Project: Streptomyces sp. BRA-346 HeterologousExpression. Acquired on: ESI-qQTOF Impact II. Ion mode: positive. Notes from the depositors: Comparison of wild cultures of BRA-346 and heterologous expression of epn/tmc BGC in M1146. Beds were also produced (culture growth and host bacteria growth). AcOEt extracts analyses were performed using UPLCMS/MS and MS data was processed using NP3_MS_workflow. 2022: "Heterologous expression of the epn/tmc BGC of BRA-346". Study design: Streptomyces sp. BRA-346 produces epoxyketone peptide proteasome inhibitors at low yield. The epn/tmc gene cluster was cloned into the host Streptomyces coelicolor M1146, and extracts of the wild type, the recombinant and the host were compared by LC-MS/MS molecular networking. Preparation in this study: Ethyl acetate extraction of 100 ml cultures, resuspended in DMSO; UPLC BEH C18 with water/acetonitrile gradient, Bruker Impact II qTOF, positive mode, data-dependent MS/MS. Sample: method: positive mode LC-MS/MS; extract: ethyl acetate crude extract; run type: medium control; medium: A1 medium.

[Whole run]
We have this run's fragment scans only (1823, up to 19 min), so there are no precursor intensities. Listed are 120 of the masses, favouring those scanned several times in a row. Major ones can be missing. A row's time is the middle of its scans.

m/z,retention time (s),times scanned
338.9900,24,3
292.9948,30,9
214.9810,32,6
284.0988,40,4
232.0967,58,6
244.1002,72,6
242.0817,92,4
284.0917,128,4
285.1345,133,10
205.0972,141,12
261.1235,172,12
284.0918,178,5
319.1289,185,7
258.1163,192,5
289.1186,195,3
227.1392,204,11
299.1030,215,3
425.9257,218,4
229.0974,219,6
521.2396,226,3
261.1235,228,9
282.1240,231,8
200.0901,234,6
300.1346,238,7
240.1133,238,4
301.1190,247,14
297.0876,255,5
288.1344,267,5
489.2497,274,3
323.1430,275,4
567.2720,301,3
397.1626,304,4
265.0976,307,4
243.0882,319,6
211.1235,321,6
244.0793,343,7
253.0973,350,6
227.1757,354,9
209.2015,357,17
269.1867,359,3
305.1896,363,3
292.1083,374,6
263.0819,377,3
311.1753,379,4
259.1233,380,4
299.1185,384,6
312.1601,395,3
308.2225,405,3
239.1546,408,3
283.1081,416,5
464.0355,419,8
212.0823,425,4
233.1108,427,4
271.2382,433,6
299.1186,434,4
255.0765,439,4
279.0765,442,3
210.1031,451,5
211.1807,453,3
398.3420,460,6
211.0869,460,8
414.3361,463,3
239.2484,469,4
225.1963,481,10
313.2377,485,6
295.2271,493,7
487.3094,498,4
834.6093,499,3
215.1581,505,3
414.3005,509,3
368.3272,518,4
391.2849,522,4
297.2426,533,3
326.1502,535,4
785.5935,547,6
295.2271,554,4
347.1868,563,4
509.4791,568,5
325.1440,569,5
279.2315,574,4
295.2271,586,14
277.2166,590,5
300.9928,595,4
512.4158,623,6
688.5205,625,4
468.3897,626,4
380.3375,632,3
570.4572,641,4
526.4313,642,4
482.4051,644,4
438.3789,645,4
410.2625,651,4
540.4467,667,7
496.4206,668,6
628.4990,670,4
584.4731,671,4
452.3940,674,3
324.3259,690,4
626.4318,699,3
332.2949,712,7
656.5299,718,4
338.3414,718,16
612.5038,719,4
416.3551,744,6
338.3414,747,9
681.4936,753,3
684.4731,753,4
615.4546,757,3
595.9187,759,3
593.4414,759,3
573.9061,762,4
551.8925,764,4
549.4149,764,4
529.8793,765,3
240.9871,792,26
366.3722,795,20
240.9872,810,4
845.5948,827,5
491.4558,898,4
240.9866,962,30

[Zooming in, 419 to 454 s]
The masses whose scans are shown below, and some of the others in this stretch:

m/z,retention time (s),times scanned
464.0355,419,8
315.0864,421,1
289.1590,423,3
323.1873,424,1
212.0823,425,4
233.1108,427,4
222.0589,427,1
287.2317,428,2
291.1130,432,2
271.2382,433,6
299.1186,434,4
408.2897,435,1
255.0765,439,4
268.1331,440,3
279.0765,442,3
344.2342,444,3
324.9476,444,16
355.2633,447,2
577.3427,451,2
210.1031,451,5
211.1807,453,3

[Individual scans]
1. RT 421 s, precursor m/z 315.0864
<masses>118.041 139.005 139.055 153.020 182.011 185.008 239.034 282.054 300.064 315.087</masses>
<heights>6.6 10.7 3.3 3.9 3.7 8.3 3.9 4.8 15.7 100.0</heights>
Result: C17H15O6+; most likely C17H14O6 as [M+H]+. No structure assigned. Class: Isoflavonoids.
Chance of each structure for C17H14O6 [M+H]+: 0.25 Irisolidone, COc1ccc(-c2coc3cc(O)c(OC)c(O)c3c2=O)cc1; 0.09 5,7-dihydroxy-2',6-dimethoxyisoflavone, COc1ccccc1-c1coc2cc(O)c(OC)c(O)c2c1=O; 0.66 other
Peaks: 118.041: C8H6O+•; 139.055: C11H7+ (C6H8O6 lost); 153.020: C7H5O4+ (C10H10O2 lost); 185.008: C7H5O6+ (C10H10 lost); 282.054: C16H10O5+•; 300.064: C16H12O6+•; 315.087: C17H15O6+ precursor

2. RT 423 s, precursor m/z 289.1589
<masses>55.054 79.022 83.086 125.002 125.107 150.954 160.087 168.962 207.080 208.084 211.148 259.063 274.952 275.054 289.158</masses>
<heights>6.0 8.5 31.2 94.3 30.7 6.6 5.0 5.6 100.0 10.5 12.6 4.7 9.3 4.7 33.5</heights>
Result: Best ion formula, uncertain: C13H25N2O3S+.

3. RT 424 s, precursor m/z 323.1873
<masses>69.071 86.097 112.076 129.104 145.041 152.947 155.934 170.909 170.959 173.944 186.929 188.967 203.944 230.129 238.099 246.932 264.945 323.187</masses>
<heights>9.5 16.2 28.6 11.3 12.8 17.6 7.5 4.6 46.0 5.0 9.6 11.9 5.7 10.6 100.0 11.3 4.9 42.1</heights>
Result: Low-mass fragments fit 112.076 C6H10NO+, 86.097 C5H12N+. Commonly read as 86.097 (leucine or isoleucine immonium), though other structures fit.

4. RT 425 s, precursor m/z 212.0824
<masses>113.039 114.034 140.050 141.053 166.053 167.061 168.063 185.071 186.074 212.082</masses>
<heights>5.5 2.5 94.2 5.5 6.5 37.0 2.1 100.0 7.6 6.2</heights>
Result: C12H10N3O+; most likely C12H9N3O as [M+H]+. No structure assigned.
Chance of each structure for C12H9N3O [M+H]+: 0.32 9H-Pyrido[3,4-b]indole-1-carboxamide, NC(=O)c1nccc2c1[nH]c1ccccc12; 0.11 9H-pyrido[3,4-b]indole-3-carboxamide, NC(=O)c1cc2c(cn1)[nH]c1ccccc12; 0.05 1H-indeno[1,2-b]pyrazine-2-carboxamide, NC(=O)c1cnc2c3ccccc3cc-2[nH]1; 0.52 other
Peaks: 113.039: C9H5+ (C3H5N3O lost); 140.050: C10H6N+ (C2H4N2O lost); 167.061: C11H7N2+ (CH3NO lost); 185.071: C11H9N2O+ (HCN lost); 212.082: C12H10N3O+ precursor

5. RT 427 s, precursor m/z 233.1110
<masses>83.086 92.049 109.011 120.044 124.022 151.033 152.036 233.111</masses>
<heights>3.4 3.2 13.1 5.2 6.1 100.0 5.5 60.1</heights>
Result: [M+H]+ of C13H16N2S, probably N-Cyclohexyl-1,3-benzothiazol-2-amine, c1ccc2sc(NC3CCCCC3)nc2c1. Class: Benzothiazoles.
Chance of each structure for C13H16N2S [M+H]+: 0.77 N-Cyclohexyl-1,3-benzothiazol-2-amine, c1ccc2sc(NC3CCCCC3)nc2c1; 0.23 other
Peaks: 109.011: C6H5S+ (C7H12N2 lost); 124.022: C6H6NS+ (C7H11N lost); 151.033: C7H7N2S+ (*Nc1nc2ccccc2s1); 233.111: C13H17N2S+ precursor

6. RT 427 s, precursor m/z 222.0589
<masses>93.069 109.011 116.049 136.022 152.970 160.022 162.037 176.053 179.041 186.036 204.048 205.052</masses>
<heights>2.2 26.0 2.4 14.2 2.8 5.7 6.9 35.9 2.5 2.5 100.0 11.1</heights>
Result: C11H12NO2S+; most likely C11H11NO2S as [M+H]+. No structure assigned.
Chance of each structure for C11H11NO2S [M+H]+: 0.25 4-(1,3-benzothiazol-2-yl)butanoic acid, O=C(O)CCCc1nc2ccccc2s1; 0.75 other
Peaks: 109.011: C6H5S+ (C5H7NO2 lost); 136.022: C7H6NS+ (C4H6O2 lost); 160.022: C9H6NS+ (C2H6O2 lost); 162.037: C9H8NS+ (C2H4O2 lost); 176.053: C10H10NS+ (CH2O2 lost); 204.048: C11H10NOS+ (H2O lost)

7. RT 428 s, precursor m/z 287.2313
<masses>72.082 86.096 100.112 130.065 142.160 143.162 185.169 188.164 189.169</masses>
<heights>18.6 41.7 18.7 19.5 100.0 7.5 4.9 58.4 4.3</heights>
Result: Low-mass fragments fit 86.096 C5H12N+. Commonly read as 86.096 (leucine or isoleucine immonium), though other structures fit.

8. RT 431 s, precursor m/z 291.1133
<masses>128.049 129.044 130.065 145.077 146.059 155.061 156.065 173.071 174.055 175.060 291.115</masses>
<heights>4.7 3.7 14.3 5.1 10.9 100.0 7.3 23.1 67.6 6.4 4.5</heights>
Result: Formula candidates: C18H15N2O2+, score 0.86. If right, neutral C18H14N2O2, [M+H]+. Assuming C18H15N2O2+: assigned ions: 174.055 C10H8NO2+, 173.071 C10H9N2O+, 155.061 C10H7N2+, 145.077 C9H9N2+, 130.065 C9H8N+, 128.049 C9H6N+.

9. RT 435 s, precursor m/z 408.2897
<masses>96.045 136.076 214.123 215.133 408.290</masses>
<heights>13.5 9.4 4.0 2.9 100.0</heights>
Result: Best ion formula, uncertain: C27H38NO2+.
Peaks: 96.045: C5H6NO+; 136.076: C8H10NO+; 214.123: C14H16NO+ (C13H22O lost); 408.290: C27H38NO2+ precursor

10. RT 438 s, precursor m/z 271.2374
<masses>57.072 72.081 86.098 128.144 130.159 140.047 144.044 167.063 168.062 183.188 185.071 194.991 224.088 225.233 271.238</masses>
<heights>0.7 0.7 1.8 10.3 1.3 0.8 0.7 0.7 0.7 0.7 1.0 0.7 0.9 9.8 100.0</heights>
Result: Neutral losses: CH2O2 to 225.233. Low-mass fragments fit 130.159 C8H20N+, 128.144 C8H18N+, 72.081 C4H10N+. Formula candidates: C15H31N2O2+, score 0.48.

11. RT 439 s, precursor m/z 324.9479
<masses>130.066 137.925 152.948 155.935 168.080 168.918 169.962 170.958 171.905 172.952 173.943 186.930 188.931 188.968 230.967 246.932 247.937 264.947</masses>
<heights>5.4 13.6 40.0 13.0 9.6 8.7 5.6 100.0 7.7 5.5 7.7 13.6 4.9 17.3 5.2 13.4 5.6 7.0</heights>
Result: Likely inorganic or metal-containing ion.

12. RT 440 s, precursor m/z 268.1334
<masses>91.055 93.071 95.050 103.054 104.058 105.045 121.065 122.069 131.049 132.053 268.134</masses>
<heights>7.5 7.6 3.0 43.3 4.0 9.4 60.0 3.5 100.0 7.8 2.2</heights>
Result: Composition C17H18NO2+; not identified further. Class: Cinnamic acids and derivatives.
Peaks: 91.055: C7H7+ (C10H11NO2 lost); 93.071: C7H9+ (C10H9NO2 lost); 103.054: C8H7+ (C9H11NO2 lost); 121.065: C8H9O+ (C9H9NO lost); 131.049: C9H7O+ (C8H11NO lost); 268.134: C17H18NO2+ precursor

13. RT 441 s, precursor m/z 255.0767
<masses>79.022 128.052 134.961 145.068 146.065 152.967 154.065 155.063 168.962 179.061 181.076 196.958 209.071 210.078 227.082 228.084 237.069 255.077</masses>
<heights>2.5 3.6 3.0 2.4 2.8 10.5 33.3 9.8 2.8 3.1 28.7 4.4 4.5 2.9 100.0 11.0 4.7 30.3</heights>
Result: Best ion formula, uncertain: C14H11N2O3+. The call may need more than this one scan.
Chance of each structure for C14H10N2O3 [M+H]+: 0.09 9H-Pyrido(3,4-b)indole-3-carboxylic acid, 1-acetyl-, CC(=O)c1nc(C(=O)O)cc2c1[nH]c1ccccc12; 0.03 O=C(O)c1cc2c([nH]c3ccccc32)c(C=CO)n1 (in silico); 0.88 other
Peaks: 154.065: C11H8N+ (C3H3NO3 lost); 181.076: C12H9N2+ (C2H2O3 lost); 209.071: C13H9N2O+ (CH2O2 lost); 227.082: C13H11N2O2+ (CO lost); 255.077: C14H11N2O3+ precursor

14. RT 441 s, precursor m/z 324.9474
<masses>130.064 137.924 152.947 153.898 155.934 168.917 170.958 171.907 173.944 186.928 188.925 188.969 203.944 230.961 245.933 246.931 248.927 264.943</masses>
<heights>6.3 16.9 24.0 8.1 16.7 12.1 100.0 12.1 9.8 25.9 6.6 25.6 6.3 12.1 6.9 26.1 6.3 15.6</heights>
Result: Likely inorganic or metal-containing ion.

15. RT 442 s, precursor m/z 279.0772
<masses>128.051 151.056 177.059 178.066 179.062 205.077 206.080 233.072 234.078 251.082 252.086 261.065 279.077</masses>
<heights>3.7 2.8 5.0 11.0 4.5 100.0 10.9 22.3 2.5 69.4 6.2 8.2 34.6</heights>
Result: C16H11N2O3+; most likely C16H10N2O3 as [M+H]+. No structure assigned.
Chance of each structure for C16H10N2O3 [M+H]+: 0.16 1-(furan-3-yl)-9H-pyrido[3,4-b]indole-3-carboxylic acid, O=C(O)c1cc2c([nH]c3ccccc32)c(-c2ccoc2)n1; 0.15 Dehydroxymethylflazine, O=C(O)c1cc2c([nH]c3ccccc32)c(-c2ccco2)n1; 0.69 other
Peaks: 178.066: C13H8N+ (C3H3NO3 lost); 179.062: C12H7N2+ (C4H4O3 lost); 205.077: C14H9N2+ (C2H2O3 lost); 233.072: C15H9N2O+ (CH2O2 lost); 251.082: C15H11N2O2+ (CO lost); 279.077: C16H11N2O3+ precursor

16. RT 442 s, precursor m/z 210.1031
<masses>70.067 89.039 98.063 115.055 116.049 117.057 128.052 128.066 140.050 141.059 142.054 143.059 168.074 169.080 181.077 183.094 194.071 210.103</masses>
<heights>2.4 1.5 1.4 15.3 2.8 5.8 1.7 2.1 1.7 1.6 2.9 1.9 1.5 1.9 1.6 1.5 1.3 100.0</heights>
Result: C13H12N3+; most likely C13H11N3 as [M+H]+. No structure assigned. This scan alone may not settle the call.
Chance of each structure for C13H11N3 [M+H]+: 0.29 Proflavine, Nc1ccc2cc3ccc(N)cc3nc2c1; 0.10 1,4,5,10-tetrahydropyrazolo[5,4-a]carbazole, c1ccc2c3c([nH]c2c1)-c1[nH]ncc1CC3; 0.07 2-(1H-pyrrol-2-yl)-5-(2H-pyrrol-2-ylidenemethyl)-1H-pyrrole, C1=CC(=Cc2ccc(-c3ccc[nH]3)[nH]2)N=C1; 0.54 other
Peaks: 89.039: C7H5+ (C6H7N3 lost); 115.055: C9H7+ (C4H5N3 lost); 117.057: C8H7N+•; 140.050: C10H6N+ (C3H6N2 lost); 141.059: C10H7N+•; 142.054: C9H6N2+•; 181.077: C12H9N2+ (CH3N lost); 194.071: C12H8N3+ (CH4 lost); 210.103: C13H12N3+ precursor

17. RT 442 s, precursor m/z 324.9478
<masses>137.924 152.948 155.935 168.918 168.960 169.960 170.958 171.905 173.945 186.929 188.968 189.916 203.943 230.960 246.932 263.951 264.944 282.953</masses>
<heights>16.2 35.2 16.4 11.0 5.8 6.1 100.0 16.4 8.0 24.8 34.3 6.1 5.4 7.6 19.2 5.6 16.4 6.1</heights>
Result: Likely inorganic or metal-containing ion.

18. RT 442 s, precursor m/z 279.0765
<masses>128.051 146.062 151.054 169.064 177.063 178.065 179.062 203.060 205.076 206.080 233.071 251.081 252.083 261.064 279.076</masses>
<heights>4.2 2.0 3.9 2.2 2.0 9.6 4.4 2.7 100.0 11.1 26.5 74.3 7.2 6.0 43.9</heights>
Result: Neutral losses: CO to 251.081, CH2O2 to 233.071, C2H2O3 to 205.076.

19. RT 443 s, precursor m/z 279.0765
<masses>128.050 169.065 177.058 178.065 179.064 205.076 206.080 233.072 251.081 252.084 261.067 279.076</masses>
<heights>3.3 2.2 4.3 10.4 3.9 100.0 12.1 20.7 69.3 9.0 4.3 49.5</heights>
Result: C16H11N2O3+; most likely C16H10N2O3 as [M+H]+. No structure assigned.
Chance of each structure for C16H10N2O3 [M+H]+: 0.16 1-(furan-3-yl)-9H-pyrido[3,4-b]indole-3-carboxylic acid, O=C(O)c1cc2c([nH]c3ccccc32)c(-c2ccoc2)n1; 0.15 Dehydroxymethylflazine, O=C(O)c1cc2c([nH]c3ccccc32)c(-c2ccco2)n1; 0.69 other
Peaks: 178.065: C13H8N+ (C3H3NO3 lost); 205.076: C14H9N2+ (C2H2O3 lost); 233.072: C15H9N2O+ (CH2O2 lost); 261.067: C16H9N2O2+ (H2O lost); 279.076: C16H11N2O3+ precursor

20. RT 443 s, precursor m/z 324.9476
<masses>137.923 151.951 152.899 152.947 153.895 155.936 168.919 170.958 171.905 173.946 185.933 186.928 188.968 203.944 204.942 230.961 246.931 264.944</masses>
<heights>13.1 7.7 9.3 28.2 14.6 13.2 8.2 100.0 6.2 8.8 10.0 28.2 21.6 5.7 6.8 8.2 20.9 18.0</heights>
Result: Likely inorganic or metal-containing ion.

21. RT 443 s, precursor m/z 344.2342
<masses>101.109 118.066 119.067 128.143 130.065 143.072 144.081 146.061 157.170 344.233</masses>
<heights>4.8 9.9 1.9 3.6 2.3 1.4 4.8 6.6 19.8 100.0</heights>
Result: Low-mass fragments fit 157.170 C9H21N2+, 128.143 C8H18N+, 118.066 C8H8N+. Formula candidates: C20H30N3O2+, score 0.21.

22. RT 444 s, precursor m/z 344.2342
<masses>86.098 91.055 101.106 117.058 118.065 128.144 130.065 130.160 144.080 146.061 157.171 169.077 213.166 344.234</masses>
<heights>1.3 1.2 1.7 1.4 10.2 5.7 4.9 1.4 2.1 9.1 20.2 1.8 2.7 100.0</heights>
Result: Low-mass fragments fit 157.171 C9H21N2+, 130.160 C8H20N+, 128.144 C8H18N+, 118.065 C8H8N+, 91.055 C7H7+. Formula candidates: C20H30N3O2+, score 0.26.

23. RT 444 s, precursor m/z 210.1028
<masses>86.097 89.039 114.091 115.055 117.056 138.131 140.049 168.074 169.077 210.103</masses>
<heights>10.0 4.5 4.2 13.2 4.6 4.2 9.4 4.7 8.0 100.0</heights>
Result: Composition C13H12N3+; not identified further.
Peaks: 89.039: C7H5+ (C6H7N3 lost); 115.055: C9H7+ (C4H5N3 lost); 140.049: C10H6N+ (C3H6N2 lost); 169.077: C11H9N2+ (C2H3N lost); 210.103: C13H12N3+ precursor

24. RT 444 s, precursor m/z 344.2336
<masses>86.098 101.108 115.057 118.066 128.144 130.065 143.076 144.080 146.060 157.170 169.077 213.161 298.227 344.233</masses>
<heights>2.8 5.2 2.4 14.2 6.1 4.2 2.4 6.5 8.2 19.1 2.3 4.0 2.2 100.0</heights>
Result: Formula candidates: C20H30N3O2+, score 0.86. If right, neutral C20H29N3O2, [M+H]+. Assuming C20H30N3O2+: peaks explained: 213.161 C11H21N2O2+, 169.077 C11H9N2+, 157.170 C9H21N2+, 146.060 C9H8NO+, 128.144 C8H18N+, 118.066 C8H8N+, 101.108 C5H13N2+, 86.098 C5H12N+.

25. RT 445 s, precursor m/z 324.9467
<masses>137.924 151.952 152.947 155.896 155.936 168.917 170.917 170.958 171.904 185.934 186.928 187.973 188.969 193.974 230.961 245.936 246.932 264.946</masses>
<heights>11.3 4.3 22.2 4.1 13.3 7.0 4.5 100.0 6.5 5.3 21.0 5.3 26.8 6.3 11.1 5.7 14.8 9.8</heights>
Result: Likely inorganic or metal-containing ion.

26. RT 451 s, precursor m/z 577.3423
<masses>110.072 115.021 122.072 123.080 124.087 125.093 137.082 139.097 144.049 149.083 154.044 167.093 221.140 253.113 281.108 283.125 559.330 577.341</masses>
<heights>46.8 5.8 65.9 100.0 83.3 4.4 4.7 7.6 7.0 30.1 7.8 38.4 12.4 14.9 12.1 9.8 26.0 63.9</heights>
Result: Low-mass fragments fit 149.083 C7H9N4+, 124.087 C6H10N3+, 122.072 C6H8N3+. Formula candidates: C30H49N4O5S+, score 0.24.

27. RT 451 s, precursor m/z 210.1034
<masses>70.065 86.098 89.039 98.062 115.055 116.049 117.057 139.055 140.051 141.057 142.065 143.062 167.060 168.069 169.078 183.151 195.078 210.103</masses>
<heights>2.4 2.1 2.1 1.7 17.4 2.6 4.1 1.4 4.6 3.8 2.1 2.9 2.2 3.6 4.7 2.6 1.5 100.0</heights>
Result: C13H12N3+; most likely C13H11N3 as [M+H]+. No structure assigned.
Peaks: 89.039: C7H5+ (C6H7N3 lost); 115.055: C9H7+ (C4H5N3 lost); 116.049: C8H6N+ (C5H6N2 lost); 139.055: C11H7+ (C2H5N3 lost); 140.051: C10H6N+ (C3H6N2 lost); 142.065: C10H8N+ (C3H4N2 lost); 143.062: C9H7N2+ (C4H5N lost); 167.060: C11H7N2+ (C2H5N lost); 168.069: C11H8N2+•; 169.078: C11H9N2+ (C2H3N lost); 210.103: C13H12N3+ precursor

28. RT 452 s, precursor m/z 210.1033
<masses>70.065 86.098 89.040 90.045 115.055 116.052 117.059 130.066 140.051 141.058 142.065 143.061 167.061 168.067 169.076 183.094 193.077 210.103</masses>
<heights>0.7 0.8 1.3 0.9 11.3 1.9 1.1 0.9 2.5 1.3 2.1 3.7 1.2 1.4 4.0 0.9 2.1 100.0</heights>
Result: Composition C13H12N3+; not identified further.
Peaks: 115.055: C9H7+ (C4H5N3 lost); 130.066: C9H8N+ (C4H4N2 lost); 141.058: C10H7N+•; 142.065: C10H8N+ (C3H4N2 lost); 143.061: C9H7N2+ (C4H5N lost); 167.061: C11H7N2+ (C2H5N lost); 169.076: C11H9N2+ (C2H3N lost); 193.077: C13H9N2+ (NH3 lost); 210.103: C13H12N3+ precursor

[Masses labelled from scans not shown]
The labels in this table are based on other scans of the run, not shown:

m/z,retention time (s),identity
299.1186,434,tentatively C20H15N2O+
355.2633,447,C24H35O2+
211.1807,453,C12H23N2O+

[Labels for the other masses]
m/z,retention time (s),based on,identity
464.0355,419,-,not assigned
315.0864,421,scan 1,probably C17H14O6 [M+H]+
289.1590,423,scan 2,tentatively C13H25N2O3S+
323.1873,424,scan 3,not assigned
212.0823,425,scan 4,probably C12H9N3O [M+H]+
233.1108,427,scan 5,"likely N-Cyclohexyl-1,3-benzothiazol-2-amine, C13H16N2S [M+H]+, usually a lab contaminant"
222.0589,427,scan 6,probably C11H11NO2S [M+H]+
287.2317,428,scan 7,not assigned
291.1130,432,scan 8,not assigned
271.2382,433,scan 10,not assigned
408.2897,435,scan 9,tentatively C27H38NO2+
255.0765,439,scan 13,tentatively C14H11N2O3+
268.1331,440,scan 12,C17H18NO2+
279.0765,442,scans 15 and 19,probably C16H10N2O3 [M+H]+
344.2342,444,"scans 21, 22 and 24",not assigned
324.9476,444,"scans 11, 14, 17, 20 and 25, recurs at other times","probably an inorganic or metal-containing ion (perhaps background, or a peak's tail)"
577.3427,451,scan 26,not assigned
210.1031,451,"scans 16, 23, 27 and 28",probably C13H11N3 [M+H]+